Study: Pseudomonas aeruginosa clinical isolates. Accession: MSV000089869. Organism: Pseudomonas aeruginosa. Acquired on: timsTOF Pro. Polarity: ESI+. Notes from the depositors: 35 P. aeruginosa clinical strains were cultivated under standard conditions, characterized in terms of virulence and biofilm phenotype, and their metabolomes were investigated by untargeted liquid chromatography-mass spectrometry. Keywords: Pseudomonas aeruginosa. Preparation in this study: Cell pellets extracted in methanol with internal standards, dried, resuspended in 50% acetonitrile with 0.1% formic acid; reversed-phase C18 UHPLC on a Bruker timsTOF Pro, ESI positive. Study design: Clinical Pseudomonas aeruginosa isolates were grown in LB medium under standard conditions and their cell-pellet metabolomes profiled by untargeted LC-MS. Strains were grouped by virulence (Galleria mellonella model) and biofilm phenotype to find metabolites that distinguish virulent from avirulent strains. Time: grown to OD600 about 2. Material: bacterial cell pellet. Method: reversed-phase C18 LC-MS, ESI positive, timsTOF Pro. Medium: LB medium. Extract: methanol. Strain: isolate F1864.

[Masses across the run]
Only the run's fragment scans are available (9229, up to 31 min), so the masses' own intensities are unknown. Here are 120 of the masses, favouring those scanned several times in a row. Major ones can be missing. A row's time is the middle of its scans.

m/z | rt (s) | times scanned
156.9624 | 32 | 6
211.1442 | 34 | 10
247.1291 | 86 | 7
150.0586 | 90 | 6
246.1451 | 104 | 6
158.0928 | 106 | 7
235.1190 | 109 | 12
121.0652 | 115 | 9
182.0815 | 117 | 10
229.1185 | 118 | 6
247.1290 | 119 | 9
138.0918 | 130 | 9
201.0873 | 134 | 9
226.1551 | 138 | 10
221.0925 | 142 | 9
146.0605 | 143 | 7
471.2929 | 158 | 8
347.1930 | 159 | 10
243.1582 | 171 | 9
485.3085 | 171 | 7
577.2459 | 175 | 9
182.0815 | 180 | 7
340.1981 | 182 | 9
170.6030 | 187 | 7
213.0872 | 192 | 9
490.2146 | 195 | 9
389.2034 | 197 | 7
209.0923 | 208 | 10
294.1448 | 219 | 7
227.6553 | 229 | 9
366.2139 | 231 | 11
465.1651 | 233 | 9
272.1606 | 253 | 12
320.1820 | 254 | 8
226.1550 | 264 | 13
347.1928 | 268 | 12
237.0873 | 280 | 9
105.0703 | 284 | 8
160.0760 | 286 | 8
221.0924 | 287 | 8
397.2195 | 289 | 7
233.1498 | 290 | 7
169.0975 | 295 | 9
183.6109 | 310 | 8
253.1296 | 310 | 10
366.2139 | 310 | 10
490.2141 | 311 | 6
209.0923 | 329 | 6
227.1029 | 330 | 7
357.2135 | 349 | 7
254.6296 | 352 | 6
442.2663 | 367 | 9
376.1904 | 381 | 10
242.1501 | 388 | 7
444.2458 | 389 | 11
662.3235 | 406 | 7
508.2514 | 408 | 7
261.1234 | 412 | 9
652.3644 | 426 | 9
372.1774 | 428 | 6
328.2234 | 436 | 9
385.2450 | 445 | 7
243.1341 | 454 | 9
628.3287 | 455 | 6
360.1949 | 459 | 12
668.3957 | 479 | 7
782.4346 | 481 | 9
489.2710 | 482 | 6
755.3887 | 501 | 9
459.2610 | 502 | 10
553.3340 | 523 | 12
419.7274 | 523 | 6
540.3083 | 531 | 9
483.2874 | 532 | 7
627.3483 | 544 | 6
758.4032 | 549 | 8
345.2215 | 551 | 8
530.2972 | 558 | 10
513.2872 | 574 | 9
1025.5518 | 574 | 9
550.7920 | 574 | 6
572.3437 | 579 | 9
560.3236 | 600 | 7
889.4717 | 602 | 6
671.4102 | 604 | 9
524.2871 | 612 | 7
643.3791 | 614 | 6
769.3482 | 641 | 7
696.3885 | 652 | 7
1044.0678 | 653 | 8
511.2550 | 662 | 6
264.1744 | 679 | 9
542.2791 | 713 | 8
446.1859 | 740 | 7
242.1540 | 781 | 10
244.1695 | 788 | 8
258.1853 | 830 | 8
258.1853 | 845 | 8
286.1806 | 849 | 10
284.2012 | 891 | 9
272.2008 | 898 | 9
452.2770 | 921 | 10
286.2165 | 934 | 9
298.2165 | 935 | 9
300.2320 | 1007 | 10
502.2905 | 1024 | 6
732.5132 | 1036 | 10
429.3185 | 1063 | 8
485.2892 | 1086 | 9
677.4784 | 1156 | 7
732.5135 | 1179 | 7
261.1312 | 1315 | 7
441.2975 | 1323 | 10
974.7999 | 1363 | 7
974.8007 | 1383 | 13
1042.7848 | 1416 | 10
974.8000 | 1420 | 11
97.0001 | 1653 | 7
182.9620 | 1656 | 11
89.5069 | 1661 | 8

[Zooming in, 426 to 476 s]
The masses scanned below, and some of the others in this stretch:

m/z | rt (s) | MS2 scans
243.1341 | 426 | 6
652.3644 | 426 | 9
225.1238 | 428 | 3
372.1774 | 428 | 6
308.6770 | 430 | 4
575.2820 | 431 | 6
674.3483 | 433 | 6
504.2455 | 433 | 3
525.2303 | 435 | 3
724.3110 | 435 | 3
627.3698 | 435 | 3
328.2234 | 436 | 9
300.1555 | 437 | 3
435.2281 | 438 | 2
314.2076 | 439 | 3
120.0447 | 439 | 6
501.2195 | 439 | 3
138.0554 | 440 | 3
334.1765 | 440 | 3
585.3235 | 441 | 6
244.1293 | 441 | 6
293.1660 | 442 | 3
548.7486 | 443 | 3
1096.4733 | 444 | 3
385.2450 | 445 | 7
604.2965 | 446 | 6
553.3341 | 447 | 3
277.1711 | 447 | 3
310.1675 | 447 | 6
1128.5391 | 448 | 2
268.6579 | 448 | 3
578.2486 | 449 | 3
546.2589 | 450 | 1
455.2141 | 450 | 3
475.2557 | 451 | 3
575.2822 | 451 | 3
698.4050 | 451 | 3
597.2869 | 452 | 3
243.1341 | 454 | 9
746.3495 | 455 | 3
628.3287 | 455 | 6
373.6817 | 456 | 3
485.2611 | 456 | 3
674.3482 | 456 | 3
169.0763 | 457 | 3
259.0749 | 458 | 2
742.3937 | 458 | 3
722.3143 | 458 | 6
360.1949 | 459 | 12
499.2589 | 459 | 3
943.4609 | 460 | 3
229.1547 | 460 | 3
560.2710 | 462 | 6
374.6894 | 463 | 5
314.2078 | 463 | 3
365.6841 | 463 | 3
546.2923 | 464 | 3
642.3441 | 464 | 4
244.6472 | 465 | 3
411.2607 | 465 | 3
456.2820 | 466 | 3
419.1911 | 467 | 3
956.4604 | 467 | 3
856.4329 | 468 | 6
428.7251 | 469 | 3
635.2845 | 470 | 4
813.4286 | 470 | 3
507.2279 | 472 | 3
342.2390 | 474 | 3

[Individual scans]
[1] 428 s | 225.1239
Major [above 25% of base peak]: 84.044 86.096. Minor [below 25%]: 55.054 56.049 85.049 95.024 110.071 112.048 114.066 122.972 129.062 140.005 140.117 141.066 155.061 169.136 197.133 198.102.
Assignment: Best ion formula, uncertain: C11H17N2O3+.
Chance of each structure for C11H18N2O4 [M+H-H2O]+: Pyroglutamylleucine, CC(C)CC(NC(=O)C1CCC(=O)N1)C(=O)O 0.14; something else 0.86
Peak assignments: 155.061 C10H7N2+; 141.066 C6H9N2O2+ (C5H8O lost); 95.024 C4H3N2O+; 86.096 C5H12N+; 84.044 C4H6NO+; 56.049 C3H6N+; 55.054 C4H7+

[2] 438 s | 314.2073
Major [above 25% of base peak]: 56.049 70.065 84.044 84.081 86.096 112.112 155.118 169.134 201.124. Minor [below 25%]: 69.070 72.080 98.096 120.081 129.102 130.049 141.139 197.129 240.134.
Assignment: Best ion formula, uncertain: C15H28N3O4+.
Peak assignments: 240.134 C11H18N3O3+ (C4H10O lost); 201.124 C9H17N2O3+; 197.129 C10H17N2O2+; 169.134 C9H17N2O+; 155.118 C8H15N2O+; 141.139 C8H17N2+; 130.049 C5H8NO3+; 129.102 C6H13N2O+; 120.081 C8H10N+; 112.112 C7H14N+; 98.096 C6H12N+; 86.096 C5H12N+; 84.081 C5H10N+; 84.044 C4H6NO+; 72.080 C4H10N+; 70.065 C4H8N+; 69.070 C5H9+; 56.049 C3H6N+

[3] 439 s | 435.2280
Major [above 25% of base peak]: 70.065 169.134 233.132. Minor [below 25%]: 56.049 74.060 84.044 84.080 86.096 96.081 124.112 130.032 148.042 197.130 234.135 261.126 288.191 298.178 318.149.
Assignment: C18H35N4O6S+; most likely C18H34N4O6S as [M+H]+. No structure assigned.
Peak assignments: 318.149 C13H24N3O4S+; 288.191 C13H26N3O4+; 261.126 C11H21N2O3S+; 197.130 C10H17N2O2+; 169.134 C9H17N2O+; 130.032 C5H8NOS+; 124.112 C8H14N+; 96.081 C6H10N+; 86.096 C5H12N+; 84.044 C4H6NO+; 74.060 C3H8NO+; 70.065 C4H8N+; 56.049 C3H6N+

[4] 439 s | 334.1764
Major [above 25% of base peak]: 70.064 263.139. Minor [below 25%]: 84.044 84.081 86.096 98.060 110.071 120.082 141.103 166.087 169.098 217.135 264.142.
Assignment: [M+H]+ of C17H23N3O4; probably Ala-Pro-Phe, CC(N)C(=O)N1CCCC1C(=O)NC(Cc1ccccc1)C(=O)O or a near isomer.
Peak assignments: 263.139 C14H19N2O3+ (C3H5NO lost); 169.098 C8H13N2O2+; 141.103 C7H13N2O+; 86.096 C5H12N+; 70.064 C4H8N+

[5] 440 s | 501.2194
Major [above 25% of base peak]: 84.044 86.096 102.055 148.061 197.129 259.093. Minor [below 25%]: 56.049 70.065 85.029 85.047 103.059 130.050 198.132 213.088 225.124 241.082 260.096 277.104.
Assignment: C21H33N4O10+; most likely C21H32N4O10 as [M+H]+. No structure assigned.
Chance of each structure for C21H32N4O10 [M+H]+: CC(C)CC(NC(=O)C1CCC(=O)N1)C(=O)NC(CCC(=O)O)C(=O)NC(CCC(=O)O)C(=O)O (in silico) 0.13; CCC(C)C(NC(=O)C1CCC(=O)N1)C(=O)NC(CCC(=O)O)C(=O)NC(CCC(=O)O)C(=O)O (in silico) 0.05; something else 0.82
Peak assignments: 277.104 C10H17N2O7+; 259.093 C10H15N2O6+; 241.082 C10H13N2O5+; 225.124 C11H17N2O3+; 213.088 C9H13N2O4+; 197.129 C10H17N2O2+; 148.061 C5H10NO4+; 130.050 C5H8NO3+; 102.055 C4H8NO2+; 86.096 C5H12N+; 84.044 C4H6NO+; 70.065 C4H8N+; 56.049 C3H6N+

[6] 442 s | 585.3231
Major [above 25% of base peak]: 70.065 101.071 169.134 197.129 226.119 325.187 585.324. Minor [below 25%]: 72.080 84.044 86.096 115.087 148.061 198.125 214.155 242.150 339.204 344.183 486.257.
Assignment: Tentatively CC(C)CC(NC(=O)C(CCC(N)=O)NC(=O)C1CCCN1C(=O)C(N)C(C)C)C(=O)NC(CCC(=O)O)C(=O)O or a related isomer (C26H44N6O9, [M+H]+). Class: Polypeptides.
Chance of each structure for C26H44N6O9 [M+H]+: CC(C)CC(NC(=O)C(CCC(N)=O)NC(=O)C1CCCN1C(=O)C(N)C(C)C)C(=O)NC(CCC(=O)O)C(=O)O 0.36; something else 0.64
Peak assignments: 585.324 C26H45N6O9+ precursor; 486.257 C21H36N5O8+ (C5H9NO lost); 344.183 C15H26N3O6+; 339.204 C16H27N4O4+; 242.150 C11H20N3O3+; 226.119 C10H16N3O3+; 214.155 C10H20N3O2+; 198.125 C9H16N3O2+; 197.129 C10H17N2O2+; 169.134 C9H17N2O+; 148.061 C5H10NO4+; 115.087 C5H11N2O+; 101.071 C4H9N2O+; 86.096 C5H12N+; 84.044 C4H6NO+; 72.080 C4H10N+; 70.065 C4H8N+

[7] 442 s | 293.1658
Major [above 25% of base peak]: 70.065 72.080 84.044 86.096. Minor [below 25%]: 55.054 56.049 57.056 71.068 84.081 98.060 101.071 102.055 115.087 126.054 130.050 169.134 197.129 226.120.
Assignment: By mass alone: 169.134 C9H17N2O+, 130.050 C5H8NO3+, 115.087 C5H11N2O+, 102.055 C4H8NO2+, 101.071 C4H9N2O+, 86.096 C5H12N+, 84.044 C4H6NO+, 72.080 C4H10N+, 70.065 C4H8N+, 56.049 C3H6N+, 55.054 C4H7+. Possible markers: 86.096 (leucine or isoleucine immonium), 84.044 (glutamate or glutamine fragment), 70.065 (proline immonium). Tentative formulas, best first: C19H21N2O+ 0.33.

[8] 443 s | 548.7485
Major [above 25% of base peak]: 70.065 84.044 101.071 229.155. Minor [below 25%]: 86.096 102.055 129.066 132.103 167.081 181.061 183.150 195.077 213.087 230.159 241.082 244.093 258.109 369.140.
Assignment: By mass alone: 129.066 C5H9N2O2+, 102.055 C4H8NO2+, 101.071 C4H9N2O+, 86.096 C5H12N+, 84.044 C4H6NO+, 70.065 C4H8N+. Possible markers: 84.044 (glutamate or glutamine fragment), 70.065 (proline immonium).

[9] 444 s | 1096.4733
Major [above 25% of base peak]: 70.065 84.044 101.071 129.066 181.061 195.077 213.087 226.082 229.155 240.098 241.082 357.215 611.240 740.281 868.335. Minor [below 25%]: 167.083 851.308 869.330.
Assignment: By mass alone: 129.066 C5H9N2O2+, 101.071 C4H9N2O+, 84.044 C4H6NO+, 70.065 C4H8N+. Possible markers: 84.044 (glutamate or glutamine fragment), 70.065 (proline immonium).

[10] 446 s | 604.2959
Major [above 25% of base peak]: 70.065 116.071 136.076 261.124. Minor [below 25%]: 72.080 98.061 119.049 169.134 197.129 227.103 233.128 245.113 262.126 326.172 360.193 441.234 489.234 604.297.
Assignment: [M+H]+ of C29H41N5O9; probably beta-casochemotide-1, CC(C)C(NC(=O)C1CCCN1C(=O)C(N)Cc1ccc(O)cc1)C(=O)NC(CCC(=O)O)C(=O)N1CCCC1C(=O)O or a near isomer. Class: Polypeptides.
Peak assignments: 604.297 C29H42N5O9+ precursor; 489.234 C24H33N4O7+; 441.234 C20H33N4O7+; 360.193 C19H26N3O4+; 326.172 C15H24N3O5+; 261.124 C14H17N2O3+; 245.113 C10H17N2O5+; 233.128 C13H17N2O2+; 227.103 C10H15N2O4+; 197.129 C10H17N2O2+; 169.134 C9H17N2O+; 136.076 C8H10NO+; 119.049 C8H7O+; 116.071 C5H10NO2+; 98.061 C5H8NO+; 72.080 C4H10N+; 70.065 C4H8N+

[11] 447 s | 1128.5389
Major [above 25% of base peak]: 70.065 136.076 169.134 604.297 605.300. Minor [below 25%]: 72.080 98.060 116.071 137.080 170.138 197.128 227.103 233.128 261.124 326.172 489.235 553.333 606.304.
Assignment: By mass alone: 169.134 C9H17N2O+, 136.076 C8H10NO+, 116.071 C5H10NO2+, 72.080 C4H10N+, 70.065 C4H8N+. Possible markers: 136.076 (tyrosine immonium), 70.065 (proline immonium).

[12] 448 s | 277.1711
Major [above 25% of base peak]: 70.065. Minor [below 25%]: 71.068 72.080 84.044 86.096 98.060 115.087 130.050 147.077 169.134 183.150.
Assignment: By mass alone: 86.096 C5H12N+, 72.080 C4H10N+, 70.065 C4H8N+. Possible markers: 86.096 (leucine or isoleucine immonium), 70.065 (proline immonium). Tentative formulas, best first: C19H21N2+ 0.37.

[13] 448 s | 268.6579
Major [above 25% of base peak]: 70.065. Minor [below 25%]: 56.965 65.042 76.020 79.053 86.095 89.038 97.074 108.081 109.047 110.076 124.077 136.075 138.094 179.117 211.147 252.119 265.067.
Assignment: Unassigned.

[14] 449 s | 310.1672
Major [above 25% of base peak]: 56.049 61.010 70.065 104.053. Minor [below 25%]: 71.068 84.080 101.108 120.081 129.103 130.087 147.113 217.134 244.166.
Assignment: By mass alone: 130.087 C6H12NO2+, 129.103 C6H13N2O+, 120.081 C8H10N+, 84.080 C5H10N+, 70.065 C4H8N+, 56.049 C3H6N+. Possible markers: 84.080 (lysine or pipecolate immonium), 70.065 (proline immonium). Tentative formulas, best first: C13H28NO5S+ 0.32.

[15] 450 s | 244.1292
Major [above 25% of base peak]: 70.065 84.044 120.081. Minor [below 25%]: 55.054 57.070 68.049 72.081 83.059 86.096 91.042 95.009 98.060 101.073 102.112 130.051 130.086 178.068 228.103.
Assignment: C10H18N3O4+; most likely C10H17N3O4 as [M+H]+. No structure assigned. A better scan would help confirm this.
Chance of each structure for C10H17N3O4 [M+H]+: Pro-Gln, NC(=O)CCC(NC(=O)C1CCCN1)C(=O)O 0.07; Prolyl-Gamma-glutamate, NC(CCC(=O)NC(=O)C1CCCN1)C(=O)O 0.04; something else 0.89
Peak assignments: 130.086 C6H12NO2+; 130.051 C5H8NO3+; 120.081 C8H10N+; 98.060 C5H8NO+; 86.096 C5H12N+; 84.044 C4H6NO+; 72.081 C4H10N+; 70.065 C4H8N+; 68.049 C4H6N+; 57.070 C4H9+; 55.054 C4H7+

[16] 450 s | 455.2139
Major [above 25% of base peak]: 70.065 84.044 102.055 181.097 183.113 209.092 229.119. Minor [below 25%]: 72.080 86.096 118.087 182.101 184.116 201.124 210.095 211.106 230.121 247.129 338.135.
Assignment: C20H31N4O8+; most likely C20H30N4O8 as [M+H]+. No structure assigned.
Chance of each structure for C20H32N4O9 [M+H-H2O]+: CC(C)C(NC(=O)C(CCC(=O)O)NC(=O)C1CCCN1C(=O)C(N)CCC(=O)O)C(=O)O (in silico) 0.10; something else 0.90
Peak assignments: 338.135 C15H20N3O6+; 247.129 C10H19N2O5+; 229.119 C10H17N2O4+; 209.092 C10H13N2O3+; 201.124 C9H17N2O3+; 183.113 C9H15N2O2+; 181.097 C9H13N2O2+; 118.087 C5H12NO2+; 102.055 C4H8NO2+; 86.096 C5H12N+; 84.044 C4H6NO+; 72.080 C4H10N+; 70.065 C4H8N+

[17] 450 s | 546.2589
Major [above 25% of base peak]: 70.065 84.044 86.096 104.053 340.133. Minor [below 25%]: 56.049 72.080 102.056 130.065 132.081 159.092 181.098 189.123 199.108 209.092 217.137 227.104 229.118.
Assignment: C23H40N5O8S+; most likely C23H39N5O8S as [M+H]+. No structure assigned.
Peak assignments: 340.133 C15H22N3O4S+; 227.104 C10H15N2O4+; 217.137 C10H21N2OS+; 209.092 C10H13N2O3+; 199.108 C9H15N2O3+; 189.123 C8H17N2O3+; 181.098 C9H13N2O2+; 159.092 C10H11N2+; 132.081 C9H10N+; 130.065 C9H8N+; 104.053 C4H10NS+; 102.056 C4H8NO2+; 86.096 C5H12N+; 84.044 C4H6NO+; 70.065 C4H8N+; 56.049 C3H6N+

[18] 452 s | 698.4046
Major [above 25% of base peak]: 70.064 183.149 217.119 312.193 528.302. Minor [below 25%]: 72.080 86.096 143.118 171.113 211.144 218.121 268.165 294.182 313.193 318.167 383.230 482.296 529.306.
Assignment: C32H56N7O10+; most likely C32H55N7O10 as [M+H]+. No structure assigned.
Peak assignments: 294.182 C15H24N3O3+; 268.165 C13H22N3O3+; 217.119 C9H17N2O4+; 211.144 C11H19N2O2+; 183.149 C10H19N2O+; 171.113 C8H15N2O2+; 143.118 C7H15N2O+; 86.096 C5H12N+; 72.080 C4H10N+; 70.064 C4H8N+

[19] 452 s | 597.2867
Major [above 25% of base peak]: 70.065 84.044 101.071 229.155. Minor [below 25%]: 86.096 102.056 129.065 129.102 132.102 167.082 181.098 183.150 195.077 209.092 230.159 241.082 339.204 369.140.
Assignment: C26H41N6O10+; most likely C26H40N6O10 as [M+H]+. No structure assigned.
Peak assignments: 369.140 C15H21N4O7+; 339.204 C16H27N4O4+; 241.082 C10H13N2O5+; 229.155 C11H21N2O3+; 209.092 C10H13N2O3+; 195.077 C9H11N2O3+; 183.150 C10H19N2O+; 181.098 C9H13N2O2+; 167.082 C8H11N2O2+; 132.102 C6H14NO2+; 129.065 C5H9N2O2+; 102.056 C4H8NO2+; 101.071 C4H9N2O+; 86.096 C5H12N+; 84.044 C4H6NO+; 70.065 C4H8N+

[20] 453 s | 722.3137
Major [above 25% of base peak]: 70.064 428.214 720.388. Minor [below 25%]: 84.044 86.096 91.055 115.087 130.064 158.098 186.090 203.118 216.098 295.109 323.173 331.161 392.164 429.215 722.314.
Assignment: By mass alone: 115.087 C5H11N2O+, 86.096 C5H12N+, 84.044 C4H6NO+.

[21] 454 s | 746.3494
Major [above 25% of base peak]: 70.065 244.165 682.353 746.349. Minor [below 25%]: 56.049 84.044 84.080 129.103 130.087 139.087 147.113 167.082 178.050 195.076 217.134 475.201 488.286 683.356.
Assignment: By mass alone: 147.113 C6H15N2O2+, 130.087 C6H12NO2+, 129.103 C6H13N2O+, 84.080 C5H10N+, 84.044 C4H6NO+, 70.065 C4H8N+, 56.049 C3H6N+. Possible markers: 70.065 (proline immonium). Tentative formulas, best first: C37H52N3O13+ 0.18.

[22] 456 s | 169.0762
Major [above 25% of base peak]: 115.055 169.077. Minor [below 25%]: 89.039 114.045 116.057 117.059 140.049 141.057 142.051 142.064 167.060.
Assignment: Tentatively Norharman, c1ccc2c(c1)[nH]c1cnccc12 (C11H8N2, [M+H]+).
Chance of each structure for C11H8N2 [M+H]+: Norharman, c1ccc2c(c1)[nH]c1cnccc12 0.59; 5-Carboline, c1ccc2c(c1)[nH]c1ccncc12 0.05; something else 0.36
Peak assignments: 169.077 C11H9N2+ precursor; 140.049 C10H6N+ (CH3N lost); 115.055 C9H7+ (C2H2N2 lost); 89.039 C7H5+ (C4H4N2 lost)

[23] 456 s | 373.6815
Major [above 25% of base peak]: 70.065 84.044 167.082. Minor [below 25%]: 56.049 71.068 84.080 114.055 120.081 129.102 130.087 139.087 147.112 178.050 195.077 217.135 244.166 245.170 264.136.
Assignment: By mass alone: 147.112 C6H15N2O2+, 130.087 C6H12NO2+, 120.081 C8H10N+, 84.080 C5H10N+, 84.044 C4H6NO+, 70.065 C4H8N+, 56.049 C3H6N+. Possible markers: 84.080 (lysine or pipecolate immonium), 84.044 (glutamate or glutamine fragment), 70.065 (proline immonium).

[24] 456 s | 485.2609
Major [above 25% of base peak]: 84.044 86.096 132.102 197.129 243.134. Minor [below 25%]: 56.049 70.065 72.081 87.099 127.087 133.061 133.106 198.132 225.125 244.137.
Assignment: Best ion formula, uncertain: C22H37N4O8+. Class: Carboxylic acids and derivatives.
Peak assignments: 243.134 C11H19N2O4+; 225.125 C11H17N2O3+; 197.129 C10H17N2O2+; 132.102 C6H14NO2+; 86.096 C5H12N+; 84.044 C4H6NO+; 70.065 C4H8N+

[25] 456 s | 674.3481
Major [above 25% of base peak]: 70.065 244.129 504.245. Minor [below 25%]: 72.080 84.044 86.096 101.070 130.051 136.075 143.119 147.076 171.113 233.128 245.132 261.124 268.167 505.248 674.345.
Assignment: C30H49N7NaO9+; most likely C30H49N7O9 as [M+Na]+. No structure assigned. Another ion of the same compound would help confirm this.
Peak assignments: 674.345 C30H49N7NaO9+ precursor; 261.124 C14H17N2O3+; 233.128 C13H17N2O2+; 147.076 C5H11N2O3+; 143.119 C7H15N2O+; 136.075 C8H10NO+; 130.051 C6H7N2Na+•; 86.096 C5H12N+; 84.044 C4H6NO+; 72.080 C4H10N+; 70.065 C4H8N+

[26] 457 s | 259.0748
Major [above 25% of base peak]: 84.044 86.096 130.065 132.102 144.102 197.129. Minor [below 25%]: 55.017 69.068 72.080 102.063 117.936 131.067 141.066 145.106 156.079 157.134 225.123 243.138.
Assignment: Best ion formula, uncertain: C10H15N2O4S+.
Peak assignments: 144.102 C7H14NO2+; 141.066 C6H9N2O2+; 130.065 C9H8N+; 86.096 C5H12N+; 84.044 C4H6NO+; 55.017 C3H3O+

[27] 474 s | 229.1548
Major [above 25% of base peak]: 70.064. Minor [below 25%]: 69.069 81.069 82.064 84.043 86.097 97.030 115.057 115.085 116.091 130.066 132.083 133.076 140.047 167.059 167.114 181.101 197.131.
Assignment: Best ion formula, uncertain: C11H21N2O3+. May be an in-source fragment.

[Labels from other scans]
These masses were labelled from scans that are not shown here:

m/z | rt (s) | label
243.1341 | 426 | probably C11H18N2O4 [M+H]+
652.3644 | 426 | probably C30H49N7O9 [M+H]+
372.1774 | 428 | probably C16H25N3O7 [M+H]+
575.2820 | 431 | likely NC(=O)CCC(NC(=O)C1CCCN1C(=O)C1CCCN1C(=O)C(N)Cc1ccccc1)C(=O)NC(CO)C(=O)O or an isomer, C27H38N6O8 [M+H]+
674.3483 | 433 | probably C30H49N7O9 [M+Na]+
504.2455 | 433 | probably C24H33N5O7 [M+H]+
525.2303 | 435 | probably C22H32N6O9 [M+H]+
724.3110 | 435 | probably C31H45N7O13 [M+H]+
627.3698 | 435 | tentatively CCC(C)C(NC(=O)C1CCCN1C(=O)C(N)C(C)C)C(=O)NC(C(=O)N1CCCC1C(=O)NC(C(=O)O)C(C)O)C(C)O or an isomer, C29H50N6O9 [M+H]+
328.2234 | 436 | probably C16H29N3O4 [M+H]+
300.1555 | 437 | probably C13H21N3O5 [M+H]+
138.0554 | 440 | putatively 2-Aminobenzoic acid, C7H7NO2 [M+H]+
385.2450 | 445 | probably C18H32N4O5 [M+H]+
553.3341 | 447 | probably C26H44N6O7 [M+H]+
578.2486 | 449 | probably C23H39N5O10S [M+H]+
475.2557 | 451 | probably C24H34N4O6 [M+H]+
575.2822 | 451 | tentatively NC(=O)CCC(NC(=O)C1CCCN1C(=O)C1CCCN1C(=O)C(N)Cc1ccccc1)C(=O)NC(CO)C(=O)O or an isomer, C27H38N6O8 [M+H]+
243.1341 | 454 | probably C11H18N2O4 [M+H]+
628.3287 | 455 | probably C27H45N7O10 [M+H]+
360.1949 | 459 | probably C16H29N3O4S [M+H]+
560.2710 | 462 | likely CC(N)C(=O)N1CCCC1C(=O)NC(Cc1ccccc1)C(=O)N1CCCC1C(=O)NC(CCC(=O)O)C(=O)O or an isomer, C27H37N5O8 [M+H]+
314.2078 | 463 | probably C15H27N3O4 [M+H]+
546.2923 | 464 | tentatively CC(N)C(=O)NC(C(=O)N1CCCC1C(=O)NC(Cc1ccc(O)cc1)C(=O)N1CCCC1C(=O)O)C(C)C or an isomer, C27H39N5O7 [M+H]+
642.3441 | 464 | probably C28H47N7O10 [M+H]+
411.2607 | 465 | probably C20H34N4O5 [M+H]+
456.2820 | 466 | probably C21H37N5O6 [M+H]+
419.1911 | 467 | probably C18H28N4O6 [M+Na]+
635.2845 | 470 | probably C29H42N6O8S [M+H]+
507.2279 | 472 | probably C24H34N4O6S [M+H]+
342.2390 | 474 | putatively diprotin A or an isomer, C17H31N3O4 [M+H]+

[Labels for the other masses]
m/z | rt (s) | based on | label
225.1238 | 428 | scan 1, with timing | probably [M+H-H2O]+ of the molecule that gives 243.1341 (C11H18N2O4)
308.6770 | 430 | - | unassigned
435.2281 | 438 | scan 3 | probably C18H34N4O6S [M+H]+
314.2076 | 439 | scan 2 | tentatively C15H28N3O4+
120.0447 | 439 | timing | probably [M+H-H2O]+ of the molecule that gives 138.0554 (putatively 2-Aminobenzoic acid)
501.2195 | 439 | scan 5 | probably C21H32N4O10 [M+H]+
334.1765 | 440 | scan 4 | likely Ala-Pro-Phe or an isomer, C17H23N3O4 [M+H]+
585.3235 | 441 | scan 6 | tentatively CC(C)CC(NC(=O)C(CCC(N)=O)NC(=O)C1CCCN1C(=O)C(N)C(C)C)C(=O)NC(CCC(=O)O)C(=O)O or an isomer, C26H44N6O9 [M+H]+
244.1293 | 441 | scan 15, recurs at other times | probably C10H17N3O4 [M+H]+ (perhaps background, or a peak's tail)
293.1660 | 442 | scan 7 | unassigned
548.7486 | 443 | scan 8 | unassigned
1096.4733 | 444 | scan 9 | unassigned
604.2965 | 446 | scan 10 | likely beta-casochemotide-1 or an isomer, C29H41N5O9 [M+H]+
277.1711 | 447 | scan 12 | unassigned
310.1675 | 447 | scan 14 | unassigned
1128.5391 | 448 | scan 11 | unassigned
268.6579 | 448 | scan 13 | unassigned
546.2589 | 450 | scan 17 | probably C23H39N5O8S [M+H]+
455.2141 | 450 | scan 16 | probably C20H30N4O8 [M+H]+
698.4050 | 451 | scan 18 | probably C32H55N7O10 [M+H]+
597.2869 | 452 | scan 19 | probably C26H40N6O10 [M+H]+
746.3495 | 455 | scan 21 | unassigned
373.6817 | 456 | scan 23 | unassigned
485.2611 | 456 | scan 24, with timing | probably [2M+H]+ of the molecule that gives 243.1341 (C11H18N2O4)
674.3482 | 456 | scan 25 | probably C30H49N7O9 [M+Na]+
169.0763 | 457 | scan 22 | tentatively Norharman, C11H8N2 [M+H]+
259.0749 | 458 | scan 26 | tentatively C10H15N2O4S+
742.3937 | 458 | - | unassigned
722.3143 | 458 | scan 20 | unassigned
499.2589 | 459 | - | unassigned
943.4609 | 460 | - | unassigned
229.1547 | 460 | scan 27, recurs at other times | tentatively C11H21N2O3+ (perhaps background, or a peak's tail)
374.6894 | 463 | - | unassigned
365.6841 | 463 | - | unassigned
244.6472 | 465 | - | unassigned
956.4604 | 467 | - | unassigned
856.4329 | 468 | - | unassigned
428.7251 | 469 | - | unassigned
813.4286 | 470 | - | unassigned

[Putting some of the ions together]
- At 426 s, 2 masses probably come from one molecule, C11H18N2O4: 243.1341 [M+H]+ and 225.1238 [M+H-H2O]+.
- At 440 s, 2 masses probably come from one molecule, putatively 2-Aminobenzoic acid (C7H7NO2): 138.0554 [M+H]+ and 120.0447 [M+H-H2O]+.
- At 454 s, 2 masses probably come from one molecule, C11H18N2O4: 243.1341 [M+H]+ and 485.2611 [2M+H]+.